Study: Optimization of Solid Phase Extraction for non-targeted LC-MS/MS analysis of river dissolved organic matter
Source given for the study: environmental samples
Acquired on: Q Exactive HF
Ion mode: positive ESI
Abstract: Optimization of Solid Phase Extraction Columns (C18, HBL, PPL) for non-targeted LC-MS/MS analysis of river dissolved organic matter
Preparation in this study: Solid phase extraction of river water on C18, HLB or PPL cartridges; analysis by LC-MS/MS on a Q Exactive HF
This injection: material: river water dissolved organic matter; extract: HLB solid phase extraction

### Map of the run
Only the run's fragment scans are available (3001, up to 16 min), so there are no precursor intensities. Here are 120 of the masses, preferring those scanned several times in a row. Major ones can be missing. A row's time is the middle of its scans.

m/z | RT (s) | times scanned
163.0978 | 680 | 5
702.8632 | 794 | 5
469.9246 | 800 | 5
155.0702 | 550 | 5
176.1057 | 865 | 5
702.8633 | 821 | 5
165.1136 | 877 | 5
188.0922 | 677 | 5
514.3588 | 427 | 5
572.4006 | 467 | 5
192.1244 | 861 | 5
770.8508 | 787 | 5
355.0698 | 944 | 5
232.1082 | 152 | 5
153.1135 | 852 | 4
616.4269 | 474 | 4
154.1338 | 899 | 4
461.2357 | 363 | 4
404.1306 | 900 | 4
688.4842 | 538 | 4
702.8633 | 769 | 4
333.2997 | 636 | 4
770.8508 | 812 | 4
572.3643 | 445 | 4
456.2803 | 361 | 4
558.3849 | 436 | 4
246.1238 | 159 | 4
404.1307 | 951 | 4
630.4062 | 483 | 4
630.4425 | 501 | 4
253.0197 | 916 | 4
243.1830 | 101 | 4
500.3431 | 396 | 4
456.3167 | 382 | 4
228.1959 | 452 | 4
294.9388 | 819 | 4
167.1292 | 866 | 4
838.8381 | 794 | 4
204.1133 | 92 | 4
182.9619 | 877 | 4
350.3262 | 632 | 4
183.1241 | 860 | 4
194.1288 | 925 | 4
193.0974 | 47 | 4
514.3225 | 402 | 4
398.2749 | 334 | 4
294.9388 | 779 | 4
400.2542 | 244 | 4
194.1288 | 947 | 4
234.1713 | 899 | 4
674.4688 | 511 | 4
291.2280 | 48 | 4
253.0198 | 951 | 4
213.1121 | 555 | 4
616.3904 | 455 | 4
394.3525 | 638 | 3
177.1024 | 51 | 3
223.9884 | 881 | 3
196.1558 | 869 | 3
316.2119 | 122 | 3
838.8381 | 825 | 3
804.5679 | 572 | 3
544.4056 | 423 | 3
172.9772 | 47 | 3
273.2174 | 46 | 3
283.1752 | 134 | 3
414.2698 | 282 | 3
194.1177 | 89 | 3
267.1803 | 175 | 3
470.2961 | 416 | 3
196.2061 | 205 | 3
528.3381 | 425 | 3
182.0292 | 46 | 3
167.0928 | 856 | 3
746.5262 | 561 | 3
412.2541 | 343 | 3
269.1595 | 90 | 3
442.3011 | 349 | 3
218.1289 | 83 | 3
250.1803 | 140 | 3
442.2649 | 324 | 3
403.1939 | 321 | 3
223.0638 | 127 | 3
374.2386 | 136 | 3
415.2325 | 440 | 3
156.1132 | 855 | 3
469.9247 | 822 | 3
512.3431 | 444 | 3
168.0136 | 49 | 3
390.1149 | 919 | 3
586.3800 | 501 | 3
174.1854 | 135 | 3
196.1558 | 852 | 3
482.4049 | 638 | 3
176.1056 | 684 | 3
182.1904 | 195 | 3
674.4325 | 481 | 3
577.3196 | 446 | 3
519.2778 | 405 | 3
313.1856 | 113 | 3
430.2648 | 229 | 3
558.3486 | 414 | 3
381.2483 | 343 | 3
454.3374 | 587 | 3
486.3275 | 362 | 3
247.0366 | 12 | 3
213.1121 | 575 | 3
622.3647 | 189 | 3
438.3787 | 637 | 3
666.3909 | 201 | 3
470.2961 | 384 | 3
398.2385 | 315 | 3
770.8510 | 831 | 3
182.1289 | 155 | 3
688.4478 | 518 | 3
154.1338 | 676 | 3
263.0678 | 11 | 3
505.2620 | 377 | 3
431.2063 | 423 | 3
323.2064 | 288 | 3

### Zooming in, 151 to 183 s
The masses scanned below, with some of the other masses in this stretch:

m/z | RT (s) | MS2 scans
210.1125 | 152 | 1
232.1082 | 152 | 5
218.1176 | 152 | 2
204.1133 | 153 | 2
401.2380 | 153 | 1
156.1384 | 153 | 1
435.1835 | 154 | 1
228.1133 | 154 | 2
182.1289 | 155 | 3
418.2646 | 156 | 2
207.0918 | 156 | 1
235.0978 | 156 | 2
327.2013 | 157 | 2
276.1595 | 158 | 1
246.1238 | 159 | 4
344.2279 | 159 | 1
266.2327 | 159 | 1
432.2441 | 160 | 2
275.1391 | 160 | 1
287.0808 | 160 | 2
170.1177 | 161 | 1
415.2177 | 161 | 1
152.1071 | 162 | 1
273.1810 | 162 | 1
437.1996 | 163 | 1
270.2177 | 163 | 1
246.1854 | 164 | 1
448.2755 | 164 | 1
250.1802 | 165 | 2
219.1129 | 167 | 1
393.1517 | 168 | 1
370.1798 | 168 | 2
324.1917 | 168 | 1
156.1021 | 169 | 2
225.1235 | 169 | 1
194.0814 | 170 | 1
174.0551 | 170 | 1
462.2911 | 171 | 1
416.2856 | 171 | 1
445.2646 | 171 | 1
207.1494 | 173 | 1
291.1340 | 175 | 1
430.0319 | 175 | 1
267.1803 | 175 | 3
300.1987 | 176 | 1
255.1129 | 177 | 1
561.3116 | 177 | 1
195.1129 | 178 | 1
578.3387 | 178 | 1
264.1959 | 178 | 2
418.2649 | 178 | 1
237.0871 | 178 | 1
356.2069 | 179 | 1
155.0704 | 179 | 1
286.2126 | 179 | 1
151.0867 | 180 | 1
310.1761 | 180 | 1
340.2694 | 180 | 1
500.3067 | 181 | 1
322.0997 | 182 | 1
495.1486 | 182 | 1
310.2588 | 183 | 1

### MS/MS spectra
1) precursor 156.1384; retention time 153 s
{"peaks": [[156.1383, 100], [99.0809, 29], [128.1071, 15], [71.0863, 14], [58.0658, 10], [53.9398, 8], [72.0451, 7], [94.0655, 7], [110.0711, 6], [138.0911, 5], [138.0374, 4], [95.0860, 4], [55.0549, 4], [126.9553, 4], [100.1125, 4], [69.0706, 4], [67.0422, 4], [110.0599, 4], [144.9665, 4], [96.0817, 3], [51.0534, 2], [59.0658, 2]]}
C9H18NO+; most likely C9H17NO as [M+H]+. No structure assigned. (p = 0.90).
Peaks:
55.0549: C4H7+ (loss of C5H11NO)
58.0658: C3H8N+ (loss of C6H10O)
69.0706: C5H9+ (loss of C4H9NO)
71.0863: C5H11+ (loss of C4H7NO)
72.0451: C3H6NO+ (loss of C6H12)
94.0655: C6H8N+
95.0860: C7H11+ (loss of C2H7NO)
96.0817: C6H10N+ (loss of C3H8O)
99.0809: C6H11O+ (loss of C3H7N)
100.1125: C6H14N+ (loss of C3H4O)
128.1071: C7H14NO+ (loss of C2H4)
156.1383: precursor

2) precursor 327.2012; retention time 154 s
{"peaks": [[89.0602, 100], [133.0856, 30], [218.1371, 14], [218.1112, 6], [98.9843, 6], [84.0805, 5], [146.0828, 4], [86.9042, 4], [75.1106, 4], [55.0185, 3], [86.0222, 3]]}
[M+H]+ of C14H30O8: heptaethylene glycol, OCCOCCOCCOCCOCCOCCOCCO. (p = 0.92). Class: Organooxygen compounds. This scan alone may not settle the call.
Chance of each structure for C14H30O8 [M+H]+:
heptaethylene glycol, OCCOCCOCCOCCOCCOCCOCCO 0.92
not listed 0.08
Peaks:
89.0602: C4H9O2+ from *CCOCCO
133.0856: C6H13O3+ from *CCOCCOCCO

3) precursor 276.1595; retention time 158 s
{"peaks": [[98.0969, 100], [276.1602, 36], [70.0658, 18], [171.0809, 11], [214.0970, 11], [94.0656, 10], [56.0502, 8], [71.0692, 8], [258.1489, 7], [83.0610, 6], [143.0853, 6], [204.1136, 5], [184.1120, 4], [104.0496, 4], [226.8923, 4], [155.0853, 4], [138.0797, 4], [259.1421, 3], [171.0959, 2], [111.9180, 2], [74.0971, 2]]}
C16H22NO3+; most likely C16H21NO3 as [M+H]+. No structure assigned. (p = 0.83).
Peaks:
56.0502: C3H6N+
70.0658: C4H8N+
94.0656: C6H8N+ (loss of C10H14O3)
98.0969: C6H12N+ (loss of C10H10O3)
104.0496: C7H6N+ (loss of C9H16O3)
143.0853: C11H11+ (loss of C5H11NO3)
171.0809: C12H11O+ (loss of C4H11NO2)
184.1120: C13H14N+ (loss of C3H8O3)
258.1489: C16H20NO2+ (loss of H2O)
276.1602: precursor

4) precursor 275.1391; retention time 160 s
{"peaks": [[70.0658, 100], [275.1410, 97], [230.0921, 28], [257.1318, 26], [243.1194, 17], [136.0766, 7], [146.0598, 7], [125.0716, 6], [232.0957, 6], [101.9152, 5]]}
C15H19N2O3+; most likely C15H18N2O3 as [M+H]+. No structure assigned. (p = 0.74).
Chance of each structure for C15H18N2O3 [M+H]+:
COCCN1C(=O)C2CCCN2C(=O)c2ccccc21 0.12
not listed 0.88
Peaks:
70.0658: C4H8N+
125.0716: C6H9N2O+ (loss of C9H10O2)
136.0766: C8H10NO+ (loss of C7H9NO2)
146.0598: C9H8NO+ (loss of C6H11NO2)
275.1410: precursor

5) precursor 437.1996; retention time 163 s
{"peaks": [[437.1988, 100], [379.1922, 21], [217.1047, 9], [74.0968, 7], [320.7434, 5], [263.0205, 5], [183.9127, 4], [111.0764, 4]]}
The ion is C17H34NaO11+. This ion alone may not settle the call.

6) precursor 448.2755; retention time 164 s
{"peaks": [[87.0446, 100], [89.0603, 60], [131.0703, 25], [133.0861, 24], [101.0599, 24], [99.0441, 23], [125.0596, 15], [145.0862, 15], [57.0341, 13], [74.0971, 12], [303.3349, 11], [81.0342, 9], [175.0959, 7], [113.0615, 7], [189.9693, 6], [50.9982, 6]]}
C18H42NO11+; most likely C18H38O11 as [M+NH4]+. No structure assigned. (p = 0.95).
Peaks:
57.0341: C3H5O+
81.0342: C5H5O+
87.0446: C4H7O2+
89.0603: C4H9O2+
99.0441: C5H7O2+
101.0599: C5H9O2+
125.0596: C7H9O2+
131.0703: C6H11O3+
133.0861: C6H13O3+
145.0862: C7H13O3+
175.0959: C8H15O4+

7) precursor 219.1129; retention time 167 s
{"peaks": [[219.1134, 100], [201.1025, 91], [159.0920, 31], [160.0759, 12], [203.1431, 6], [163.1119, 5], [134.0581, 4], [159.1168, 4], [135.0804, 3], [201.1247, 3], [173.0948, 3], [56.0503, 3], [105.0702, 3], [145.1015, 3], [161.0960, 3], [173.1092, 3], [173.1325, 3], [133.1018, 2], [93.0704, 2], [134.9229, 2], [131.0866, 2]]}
C12H15N2O2+; most likely C12H14N2O2 as [M+H]+. No structure assigned. (p = 0.90).
Peaks:
159.0920: C10H11N2+ (loss of C2H4O2)
160.0759: C10H10NO+ (loss of C2H5NO)
163.1119: C11H15O+ (loss of CN2O)
201.1025: C12H13N2O+ (loss of H2O)
219.1134: precursor

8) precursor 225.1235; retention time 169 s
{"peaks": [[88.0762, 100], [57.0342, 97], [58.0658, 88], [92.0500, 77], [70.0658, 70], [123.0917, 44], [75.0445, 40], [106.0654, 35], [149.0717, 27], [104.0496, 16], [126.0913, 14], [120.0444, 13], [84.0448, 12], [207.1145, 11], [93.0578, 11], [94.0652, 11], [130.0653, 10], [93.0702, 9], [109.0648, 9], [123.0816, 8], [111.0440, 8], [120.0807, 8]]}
C11H17N2O3+; most likely C11H16N2O3 as [M+H]+. No structure assigned. (p = 0.92).
Peaks:
57.0342: C3H5O+ (loss of C8H12N2O2)
58.0658: C3H8N+ (loss of C8H9NO3)
70.0658: C4H8N+ (loss of C7H9NO3)
75.0445: C3H7O2+ (loss of C8H10N2O)
84.0448: C4H6NO+ (loss of C7H11NO2)
88.0762: C4H10NO+ (loss of C7H7NO2)
92.0500: C6H6N+ (loss of C5H11NO3)
93.0578: C6H7N+•
93.0702: C7H9+ (loss of C4H8N2O3)
94.0652: C6H8N+ (loss of C5H9NO3)
104.0496: C7H6N+ (loss of C4H11NO3)
106.0654: C7H8N+ (loss of C4H9NO3)
109.0648: C7H9O+ (loss of C4H8N2O2)
111.0440: C6H7O2+ (loss of C5H10N2O)
120.0444: C7H6NO+ (loss of C4H11NO2)
120.0807: C8H10N+ (loss of C3H7NO3)
123.0816: C8H11O+ (loss of C3H6N2O2)
123.0917: C7H11N2+ (loss of C4H6O3)
126.0913: C7H12NO+ (loss of C4H5NO2)
130.0653: C9H8N+
149.0717: C8H9N2O+ (loss of C3H8O2)

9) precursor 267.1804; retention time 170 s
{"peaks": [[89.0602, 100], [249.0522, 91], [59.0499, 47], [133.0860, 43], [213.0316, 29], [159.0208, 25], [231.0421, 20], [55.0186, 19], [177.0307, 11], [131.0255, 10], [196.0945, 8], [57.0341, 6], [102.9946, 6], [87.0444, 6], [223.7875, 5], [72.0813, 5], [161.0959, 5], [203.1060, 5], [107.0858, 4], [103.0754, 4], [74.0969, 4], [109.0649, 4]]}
C12H27O6+; most likely C12H26O6 as [M+H]+. No structure assigned. (p = 0.94).
Chance of each structure for C12H26O6 [M+H]+:
OCCCOCCCOCCOCCOCCO (in silico) 0.12
CC(O)COC(C)COCCOCCOCCO (in silico) 0.04
not listed 0.84
Peaks:
55.0186: C3H3O+
57.0341: C3H5O+
59.0499: C3H7O+
87.0444: C4H7O2+
89.0602: C4H9O2+ (loss of C8H18O4)
103.0754: C5H11O2+ (loss of C7H16O4)
107.0858: C8H11+
133.0860: C6H13O3+ (loss of C6H14O3)

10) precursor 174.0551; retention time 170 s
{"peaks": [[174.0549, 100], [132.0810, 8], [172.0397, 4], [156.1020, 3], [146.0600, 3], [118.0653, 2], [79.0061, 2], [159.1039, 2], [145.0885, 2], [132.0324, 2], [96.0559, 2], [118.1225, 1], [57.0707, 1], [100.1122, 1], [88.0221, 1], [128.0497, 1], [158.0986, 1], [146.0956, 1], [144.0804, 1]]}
The ion is C10H8NO2+. This scan alone may not settle the call.

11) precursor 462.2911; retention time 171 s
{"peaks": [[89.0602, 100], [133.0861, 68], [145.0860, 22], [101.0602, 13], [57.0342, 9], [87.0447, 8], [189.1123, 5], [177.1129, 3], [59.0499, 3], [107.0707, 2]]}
C19H44NO11+; most likely C19H40O11 as [M+NH4]+. No structure assigned. (p = 0.99). Class: Glycerolipids.
Chance of each structure for C19H40O11 [M+NH4]+:
OCCOCCOCCOCCOCC(O)COCCOCCOCCOCCO (in silico) 0.06
OCCOCCOCCOCCOCCOCC(O)COCCOCCOCCO (in silico) 0.05
not listed 0.89
Peaks:
57.0342: C3H5O+
87.0447: C4H7O2+
89.0602: C4H9O2+
101.0602: C5H9O2+
133.0861: C6H13O3+
145.0860: C7H13O3+
189.1123: C9H17O4+

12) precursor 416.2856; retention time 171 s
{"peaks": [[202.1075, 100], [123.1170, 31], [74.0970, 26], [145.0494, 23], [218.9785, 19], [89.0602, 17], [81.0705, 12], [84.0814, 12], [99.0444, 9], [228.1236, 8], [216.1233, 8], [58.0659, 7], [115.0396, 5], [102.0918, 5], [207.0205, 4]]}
Ion formula probably C18H42NO9+. (p = 0.82). Class: Organooxygen compounds. This scan alone may not settle the call.
Peaks:
81.0705: C6H9+
89.0602: C4H9O2+
99.0444: C5H7O2+
115.0396: C5H7O3+
123.1170: C9H15+
145.0494: C6H9O4+
202.1075: C9H16NO4+
216.1233: C10H18NO4+
228.1236: C11H18NO4+

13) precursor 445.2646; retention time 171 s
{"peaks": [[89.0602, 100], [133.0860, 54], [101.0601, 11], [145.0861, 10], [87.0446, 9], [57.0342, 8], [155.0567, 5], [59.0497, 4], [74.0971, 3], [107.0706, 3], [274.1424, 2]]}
Appears at about the same time as scan 11, and together they fit one molecule, C19H40O11, as [M+NH4]+ there and [M+H]+ here. So this ion is probably C19H41O11+.
Peaks:
57.0342: C3H5O+
87.0446: C4H7O2+
89.0602: C4H9O2+
101.0601: C5H9O2+
133.0860: C6H13O3+
145.0861: C7H13O3+

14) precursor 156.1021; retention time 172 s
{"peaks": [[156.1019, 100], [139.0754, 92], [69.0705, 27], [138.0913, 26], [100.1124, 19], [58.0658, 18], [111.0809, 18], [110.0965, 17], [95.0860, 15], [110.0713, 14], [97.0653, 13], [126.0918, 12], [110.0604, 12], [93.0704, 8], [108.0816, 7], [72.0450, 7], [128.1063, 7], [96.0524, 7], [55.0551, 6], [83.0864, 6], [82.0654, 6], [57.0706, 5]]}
The ion is C8H14NO2+. (p = 0.99).
Peaks:
55.0551: C4H7+ (loss of C4H7NO2)
57.0706: C4H9+ (loss of C4H5NO2)
58.0658: C3H8N+ (loss of C5H6O2)
69.0705: C5H9+ (loss of C3H5NO2)
72.0450: C3H6NO+ (loss of C5H8O)
82.0654: C5H8N+ (loss of C3H6O2)
83.0864: C6H11+ (loss of C2H3NO2)
93.0704: C7H9+ (loss of CH5NO2)
95.0860: C7H11+ (loss of CH3NO2)
97.0653: C6H9O+ (loss of C2H5NO)
100.1124: C6H14N+ (loss of C2O2)
108.0816: C7H10N+ (loss of CH4O2)
110.0604: C6H8NO+ (loss of C2H6O)
110.0965: C7H12N+ (loss of CH2O2)
111.0809: C7H11O+ (loss of CH3NO)
126.0918: C7H12NO+ (loss of CH2O)
128.1063: C7H14NO+ (loss of CO)
138.0913: C8H12NO+ (loss of H2O)
139.0754: C8H11O2+ (loss of NH3)
156.1019: precursor

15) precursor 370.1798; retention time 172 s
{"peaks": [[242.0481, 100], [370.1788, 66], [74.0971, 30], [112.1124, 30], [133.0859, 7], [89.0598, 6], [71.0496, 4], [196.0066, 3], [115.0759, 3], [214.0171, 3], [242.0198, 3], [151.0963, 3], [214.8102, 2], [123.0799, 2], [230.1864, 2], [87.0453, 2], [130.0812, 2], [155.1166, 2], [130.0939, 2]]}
Level 3: C17H27N3O4S | [M+H]+ | Amisulpride or isomer | N1(CC)CCCC1CNC(=O)c1cc(S(=O)(=O)CC)c(N)cc1OC. Compound class: Benzene and substituted derivatives.
Peaks:
112.1124: C7H14N+
196.0066: C8H6NO3S+ (loss of C9H22N2O)
214.0171: C8H8NO4S+ (loss of C9H20N2)
242.0481: C10H12NO4S+ (loss of C7H16N2)
370.1788: precursor

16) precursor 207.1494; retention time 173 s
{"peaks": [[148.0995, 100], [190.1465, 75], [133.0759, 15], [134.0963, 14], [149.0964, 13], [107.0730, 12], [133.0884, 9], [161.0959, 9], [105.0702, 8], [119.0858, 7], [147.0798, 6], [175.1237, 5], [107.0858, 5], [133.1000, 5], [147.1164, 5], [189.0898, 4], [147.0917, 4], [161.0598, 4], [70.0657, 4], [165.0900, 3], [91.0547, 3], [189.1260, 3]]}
[M+H]+ of C12H18N2O; a weak lead is CCCCc1ccc(N=CNO)c(C)c1 or something close to it. (p = 0.50).
Chance of each structure for C12H18N2O [M+H]+:
CCCCc1ccc(N=CNO)c(C)c1 0.24
1-[4-(dimethylamino)phenyl]-N-propan-2-ylmethanimine oxide, CC(C)[N+]([O-])=Cc1ccc(N(C)C)cc1 0.04
not listed 0.72
Peaks:
105.0702: C8H9+ (loss of C4H10N2O)
107.0730: C7H9N+•
107.0858: C8H11+ (loss of C4H8N2O)
119.0858: C9H11+ (loss of C3H8N2O)
133.0759: C8H9N2+ (loss of C4H10O)
134.0963: C9H12N+ (loss of C3H7NO)
147.0798: C10H11O+ (loss of C2H8N2)
147.0917: C9H11N2+ (loss of C3H8O)
147.1164: C11H15+ (loss of CH4N2O)
148.0995: C9H12N2+•
149.0964: C10H13O+ (loss of C2H6N2)
161.0959: C11H13O+ (loss of CH6N2)
175.1237: C11H15N2+ (loss of CH4O)
190.1465: C12H18N2+•

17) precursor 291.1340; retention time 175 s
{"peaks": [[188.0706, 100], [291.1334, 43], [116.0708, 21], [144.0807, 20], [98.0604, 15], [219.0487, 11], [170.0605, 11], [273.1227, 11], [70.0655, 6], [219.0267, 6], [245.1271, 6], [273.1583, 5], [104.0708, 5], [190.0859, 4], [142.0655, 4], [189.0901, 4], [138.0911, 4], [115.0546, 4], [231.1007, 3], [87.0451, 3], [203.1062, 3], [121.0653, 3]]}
C15H19N2O4+; most likely C15H18N2O4 as [M+H]+. No structure assigned. (p = 0.96). Class: Indoles and derivatives.
Peaks:
70.0655: C4H8N+
98.0604: C5H8NO+ (loss of C10H11NO3)
104.0708: C4H10NO2+ (loss of C11H9NO2)
116.0708: C5H10NO2+ (loss of C10H9NO2)
142.0655: C10H8N+ (loss of C5H11NO4)
144.0807: C10H10N+ (loss of C5H9NO4)
170.0605: C11H8NO+ (loss of C4H11NO3)
188.0706: C11H10NO2+ (loss of C4H9NO2)
190.0859: C11H12NO2+ (loss of C4H7NO2)
291.1334: precursor

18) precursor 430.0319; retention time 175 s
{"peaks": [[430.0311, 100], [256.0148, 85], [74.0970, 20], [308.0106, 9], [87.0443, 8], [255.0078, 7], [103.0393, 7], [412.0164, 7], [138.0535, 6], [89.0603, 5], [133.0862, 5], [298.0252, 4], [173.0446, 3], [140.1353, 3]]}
Small ions: 133.0862 C6H13O3+, 103.0393 C4H7O3+, 89.0603 C4H9O2+, 87.0443 C4H7O2+, 74.0970 C4H12N+. No formula scored well. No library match.

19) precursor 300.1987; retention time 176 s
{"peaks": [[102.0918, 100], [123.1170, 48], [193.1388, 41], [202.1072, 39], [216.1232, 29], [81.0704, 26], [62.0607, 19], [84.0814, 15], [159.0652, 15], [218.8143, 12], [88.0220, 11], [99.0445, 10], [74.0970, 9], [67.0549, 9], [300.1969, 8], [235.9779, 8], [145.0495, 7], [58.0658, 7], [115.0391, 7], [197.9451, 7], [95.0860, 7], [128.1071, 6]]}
Small ions: 128.1071 C7H14NO+, 123.1170 C9H15+, 102.0918 C5H12NO+, 99.0445 C5H7O2+, 95.0860 C7H11+, 84.0814 C5H10N+, 81.0704 C6H9+. No formula scored well. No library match.

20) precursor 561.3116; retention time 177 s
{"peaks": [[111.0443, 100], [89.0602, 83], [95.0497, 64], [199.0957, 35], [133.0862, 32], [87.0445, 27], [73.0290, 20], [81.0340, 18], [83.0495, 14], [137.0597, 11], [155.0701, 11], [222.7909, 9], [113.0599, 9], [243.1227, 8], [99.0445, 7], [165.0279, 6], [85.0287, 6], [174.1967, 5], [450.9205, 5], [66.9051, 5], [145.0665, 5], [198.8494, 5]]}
The ion is C24H49O14+. This ion alone may not settle the call. (p = 0.94).
Peaks:
73.0290: C3H5O2+
81.0340: C5H5O+
83.0495: C5H7O+
85.0287: C4H5O2+
87.0445: C4H7O2+
89.0602: C4H9O2+
95.0497: C6H7O+
99.0445: C5H7O2+
111.0443: C6H7O2+
113.0599: C6H9O2+
133.0862: C6H13O3+
137.0597: C8H9O2+
155.0701: C8H11O3+
243.1227: C12H19O5+

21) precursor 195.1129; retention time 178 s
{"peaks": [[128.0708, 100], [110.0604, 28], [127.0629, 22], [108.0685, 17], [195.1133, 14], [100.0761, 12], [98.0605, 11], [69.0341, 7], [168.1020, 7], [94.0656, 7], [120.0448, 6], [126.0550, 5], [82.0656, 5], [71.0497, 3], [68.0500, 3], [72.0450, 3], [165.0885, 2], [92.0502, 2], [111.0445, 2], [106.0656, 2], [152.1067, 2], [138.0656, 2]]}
The ion is C10H15N2O2+. (p = 0.99).
Peaks:
69.0341: C4H5O+ (loss of C6H10N2O)
82.0656: C5H8N+ (loss of C5H7NO2)
94.0656: C6H8N+ (loss of C4H7NO2)
98.0605: C5H8NO+ (loss of C5H7NO)
100.0761: C5H10NO+ (loss of C5H5NO)
108.0685: C6H8N2+•
110.0604: C6H8NO+ (loss of C4H7NO)
120.0448: C7H6NO+ (loss of C3H9NO)
126.0550: C6H8NO2+ (loss of C4H7N)
128.0708: C6H10NO2+ (loss of C4H5N)
168.1020: C9H14NO2+ (loss of HCN)
195.1133: precursor

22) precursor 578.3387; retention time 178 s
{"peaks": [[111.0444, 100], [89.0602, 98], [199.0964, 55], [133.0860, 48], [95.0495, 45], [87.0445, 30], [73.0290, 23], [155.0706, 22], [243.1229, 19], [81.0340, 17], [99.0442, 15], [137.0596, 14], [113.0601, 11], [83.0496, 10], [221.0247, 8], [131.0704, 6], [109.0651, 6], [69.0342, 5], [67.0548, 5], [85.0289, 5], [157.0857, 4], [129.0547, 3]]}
C24H52NO14+; most likely C24H48O14 as [M+NH4]+. No structure assigned. (p = 0.93). Class: Organooxygen compounds.
Peaks:
67.0548: C5H7+
69.0342: C4H5O+
73.0290: C3H5O2+
81.0340: C5H5O+
83.0496: C5H7O+
85.0289: C4H5O2+
87.0445: C4H7O2+
89.0602: C4H9O2+
95.0495: C6H7O+
99.0442: C5H7O2+
109.0651: C7H9O+
111.0444: C6H7O2+
113.0601: C6H9O2+
131.0704: C6H11O3+
133.0860: C6H13O3+
137.0596: C8H9O2+
155.0706: C8H11O3+
199.0964: C10H15O4+
243.1229: C12H19O5+

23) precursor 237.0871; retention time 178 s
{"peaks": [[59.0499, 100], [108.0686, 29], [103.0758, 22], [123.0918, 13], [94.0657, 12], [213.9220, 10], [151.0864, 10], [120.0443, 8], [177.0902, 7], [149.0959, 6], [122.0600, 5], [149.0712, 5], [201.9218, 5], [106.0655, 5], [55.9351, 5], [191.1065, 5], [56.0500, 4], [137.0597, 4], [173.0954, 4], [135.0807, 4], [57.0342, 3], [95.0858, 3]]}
C11H13N2O4+; most likely C11H12N2O4 as [M+H]+. No structure assigned. (p = 0.79).
Peaks:
56.0500: C3H6N+ (loss of C8H7NO4)
59.0499: C3H7O+ (loss of C8H6N2O3)
94.0657: C6H8N+ (loss of C5H5NO4)
106.0655: C7H8N+ (loss of C4H5NO4)
108.0686: C6H8N2+•
120.0443: C7H6NO+ (loss of C4H7NO3)
122.0600: C7H8NO+ (loss of C4H5NO3)
123.0918: C7H11N2+ (loss of C4H2O4)
137.0597: C8H9O2+ (loss of C3H4N2O2)
149.0712: C8H9N2O+ (loss of C3H4O3)
149.0959: C10H13O+ (loss of CN2O3)
151.0864: C8H11N2O+ (loss of C3H2O3)

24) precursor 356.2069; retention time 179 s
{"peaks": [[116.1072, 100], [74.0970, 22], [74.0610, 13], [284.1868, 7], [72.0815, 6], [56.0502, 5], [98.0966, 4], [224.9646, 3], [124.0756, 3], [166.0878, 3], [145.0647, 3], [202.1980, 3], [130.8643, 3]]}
C18H30NO6+; most likely C18H29NO6 as [M+H]+. No structure assigned. (p = 0.92).
Chance of each structure for C18H29NO6 [M+H]+:
CC(C)NCC(O)COc1ccc(COCCOC(C)C(=O)O)cc1 0.18
not listed 0.82
Peaks:
56.0502: C3H6N+
72.0815: C4H10N+
74.0610: C3H8NO+
74.0970: C4H12N+
116.1072: C6H14NO+
284.1868: C15H26NO4+ (loss of C3H4O2)

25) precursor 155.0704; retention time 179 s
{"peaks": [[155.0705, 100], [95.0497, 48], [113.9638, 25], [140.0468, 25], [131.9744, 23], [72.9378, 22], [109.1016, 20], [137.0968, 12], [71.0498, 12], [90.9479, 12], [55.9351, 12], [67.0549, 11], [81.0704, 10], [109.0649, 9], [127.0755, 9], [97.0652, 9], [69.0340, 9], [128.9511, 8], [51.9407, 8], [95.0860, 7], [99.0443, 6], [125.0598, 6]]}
The ion is C8H11O3+. (p = 0.99).
Peaks:
67.0549: C5H7+ (loss of C3H4O3)
69.0340: C4H5O+ (loss of C4H6O2)
71.0498: C4H7O+ (loss of C4H4O2)
81.0704: C6H9+ (loss of C2H2O3)
95.0497: C6H7O+ (loss of C2H4O2)
97.0652: C6H9O+ (loss of C2H2O2)
99.0443: C5H7O2+ (loss of C3H4O)
109.0649: C7H9O+ (loss of CH2O2)
125.0598: C7H9O2+ (loss of CH2O)
127.0755: C7H11O2+ (loss of CO)
140.0468: C7H8O3+•
155.0705: precursor

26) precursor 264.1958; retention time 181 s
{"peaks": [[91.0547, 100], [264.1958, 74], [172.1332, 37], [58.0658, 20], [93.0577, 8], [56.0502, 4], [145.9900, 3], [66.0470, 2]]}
C16H26NO2+; most likely C16H26NO2 as [M]+. No structure assigned. (p = 0.90). Class: Benzene and substituted derivatives.
Chance of each structure for C16H26NO2 [M]+:
C[N+](C)(CCCCCCC(=O)O)Cc1ccccc1 (in silico) 0.18
not listed 0.82
Peaks:
56.0502: C3H6N+
58.0658: C3H8N+
91.0547: C7H7+ (loss of C9H19NO2)
172.1332: C9H18NO2+ (loss of C7H8)
264.1958: precursor

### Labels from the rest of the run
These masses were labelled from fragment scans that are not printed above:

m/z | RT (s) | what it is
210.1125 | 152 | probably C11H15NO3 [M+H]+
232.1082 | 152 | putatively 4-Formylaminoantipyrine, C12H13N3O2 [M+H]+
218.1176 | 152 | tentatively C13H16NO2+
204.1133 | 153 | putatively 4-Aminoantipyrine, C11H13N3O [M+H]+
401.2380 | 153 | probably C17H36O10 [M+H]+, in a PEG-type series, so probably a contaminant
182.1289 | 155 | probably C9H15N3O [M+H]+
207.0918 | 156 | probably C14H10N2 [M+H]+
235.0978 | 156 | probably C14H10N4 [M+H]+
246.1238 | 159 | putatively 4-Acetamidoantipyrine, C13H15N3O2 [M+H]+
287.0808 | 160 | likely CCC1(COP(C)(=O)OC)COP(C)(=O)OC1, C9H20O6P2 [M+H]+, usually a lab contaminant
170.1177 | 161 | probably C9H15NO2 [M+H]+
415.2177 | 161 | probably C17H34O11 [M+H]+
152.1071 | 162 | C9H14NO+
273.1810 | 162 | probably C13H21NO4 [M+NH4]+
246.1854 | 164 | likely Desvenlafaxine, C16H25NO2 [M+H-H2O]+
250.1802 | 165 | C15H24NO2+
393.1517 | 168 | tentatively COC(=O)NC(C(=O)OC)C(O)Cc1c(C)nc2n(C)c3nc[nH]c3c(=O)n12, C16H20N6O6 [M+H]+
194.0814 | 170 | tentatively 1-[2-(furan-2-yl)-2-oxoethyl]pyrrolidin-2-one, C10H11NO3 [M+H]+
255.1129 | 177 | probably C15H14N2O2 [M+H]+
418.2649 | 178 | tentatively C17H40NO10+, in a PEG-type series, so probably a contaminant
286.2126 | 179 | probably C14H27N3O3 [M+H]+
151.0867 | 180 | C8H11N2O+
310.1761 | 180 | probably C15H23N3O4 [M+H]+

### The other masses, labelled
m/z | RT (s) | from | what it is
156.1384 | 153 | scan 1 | probably C9H17NO [M+H]+
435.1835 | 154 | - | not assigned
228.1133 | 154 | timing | probably [M+H-H2O]+ of the molecule that gives 246.1238 (putatively 4-Acetamidoantipyrine)
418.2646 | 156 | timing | probably [M+NH4]+ of the molecule that gives 401.2380 (C17H36O10), in a PEG-type series, so probably a contaminant
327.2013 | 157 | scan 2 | likely heptaethylene glycol, C14H30O8 [M+H]+, usually a lab contaminant
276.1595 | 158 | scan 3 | probably C16H21NO3 [M+H]+
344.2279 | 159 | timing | probably [M+NH4]+ of the molecule that gives 327.2013 (likely heptaethylene glycol), usually a lab contaminant
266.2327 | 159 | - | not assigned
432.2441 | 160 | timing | probably [M+NH4]+ of the molecule that gives 415.2177 (C17H34O11)
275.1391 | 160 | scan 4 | probably C15H18N2O3 [M+H]+
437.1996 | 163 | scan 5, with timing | probably [M+Na]+ of the molecule that gives 415.2177 (C17H34O11)
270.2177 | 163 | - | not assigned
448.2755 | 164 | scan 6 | probably C18H38O11 [M+NH4]+
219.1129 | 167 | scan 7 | probably C12H14N2O2 [M+H]+
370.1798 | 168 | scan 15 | tentatively Amisulpride or an isomer, C17H27N3O4S [M+H]+
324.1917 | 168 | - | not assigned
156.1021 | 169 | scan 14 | C8H14NO2+
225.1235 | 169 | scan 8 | probably C11H16N2O3 [M+H]+
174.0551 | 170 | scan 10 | probably C10H8NO2+
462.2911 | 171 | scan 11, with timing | probably [M+NH4]+ of the molecule that gives 445.2646 (C19H40O11), in a PEG-type series, so probably a contaminant
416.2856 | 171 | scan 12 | tentatively C18H42NO9+
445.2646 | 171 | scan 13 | probably C19H40O11 [M+H]+, in a PEG-type series, so probably a contaminant
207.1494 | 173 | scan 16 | tentatively CCCCc1ccc(N=CNO)c(C)c1 or an isomer, C12H18N2O [M+H]+
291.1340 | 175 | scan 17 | probably C15H18N2O4 [M+H]+
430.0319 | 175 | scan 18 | not assigned
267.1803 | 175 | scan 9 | probably C12H26O6 [M+H]+
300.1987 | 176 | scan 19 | not assigned
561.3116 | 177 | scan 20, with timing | probably [M+H]+ of the molecule that gives 578.3387 (C24H48O14), in a PEG-type series, so probably a contaminant
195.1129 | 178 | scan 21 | C10H15N2O2+
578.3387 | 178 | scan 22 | probably C24H48O14 [M+NH4]+, in a PEG-type series, so probably a contaminant
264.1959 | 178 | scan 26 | probably C16H26NO2 [M]+
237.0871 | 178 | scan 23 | probably C11H12N2O4 [M+H]+
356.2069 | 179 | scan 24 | probably C18H29NO6 [M+H]+
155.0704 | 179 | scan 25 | C8H11O3+
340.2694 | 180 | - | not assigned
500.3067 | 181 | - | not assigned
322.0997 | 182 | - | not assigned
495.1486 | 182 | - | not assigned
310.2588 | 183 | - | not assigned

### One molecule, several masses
- At 153 s, 2 masses probably come from one molecule, C17H36O10, in a PEG-type series, so probably a contaminant: 401.2380 [M+H]+ and 418.2646 [M+NH4]+.
- At 157 s, 2 masses probably come from one molecule, likely heptaethylene glycol (C14H30O8), usually a lab contaminant: 327.2013 [M+H]+ and 344.2279 [M+NH4]+.
- At 159 s, 2 masses probably come from one molecule, putatively 4-Acetamidoantipyrine (C13H15N3O2): 246.1238 [M+H]+ and 228.1133 [M+H-H2O]+.
- At 161 s, 3 masses probably come from one molecule, C17H34O11: 415.2177 [M+H]+, 437.1996 [M+Na]+ and 432.2441 [M+NH4]+.
- At 171 s, 2 masses probably come from one molecule, C19H40O11, in a PEG-type series, so probably a contaminant: 445.2646 [M+H]+ and 462.2911 [M+NH4]+.
- At 178 s, 2 masses probably come from one molecule, C24H48O14, in a PEG-type series, so probably a contaminant: 578.3387 [M+NH4]+ and 561.3116 [M+H]+.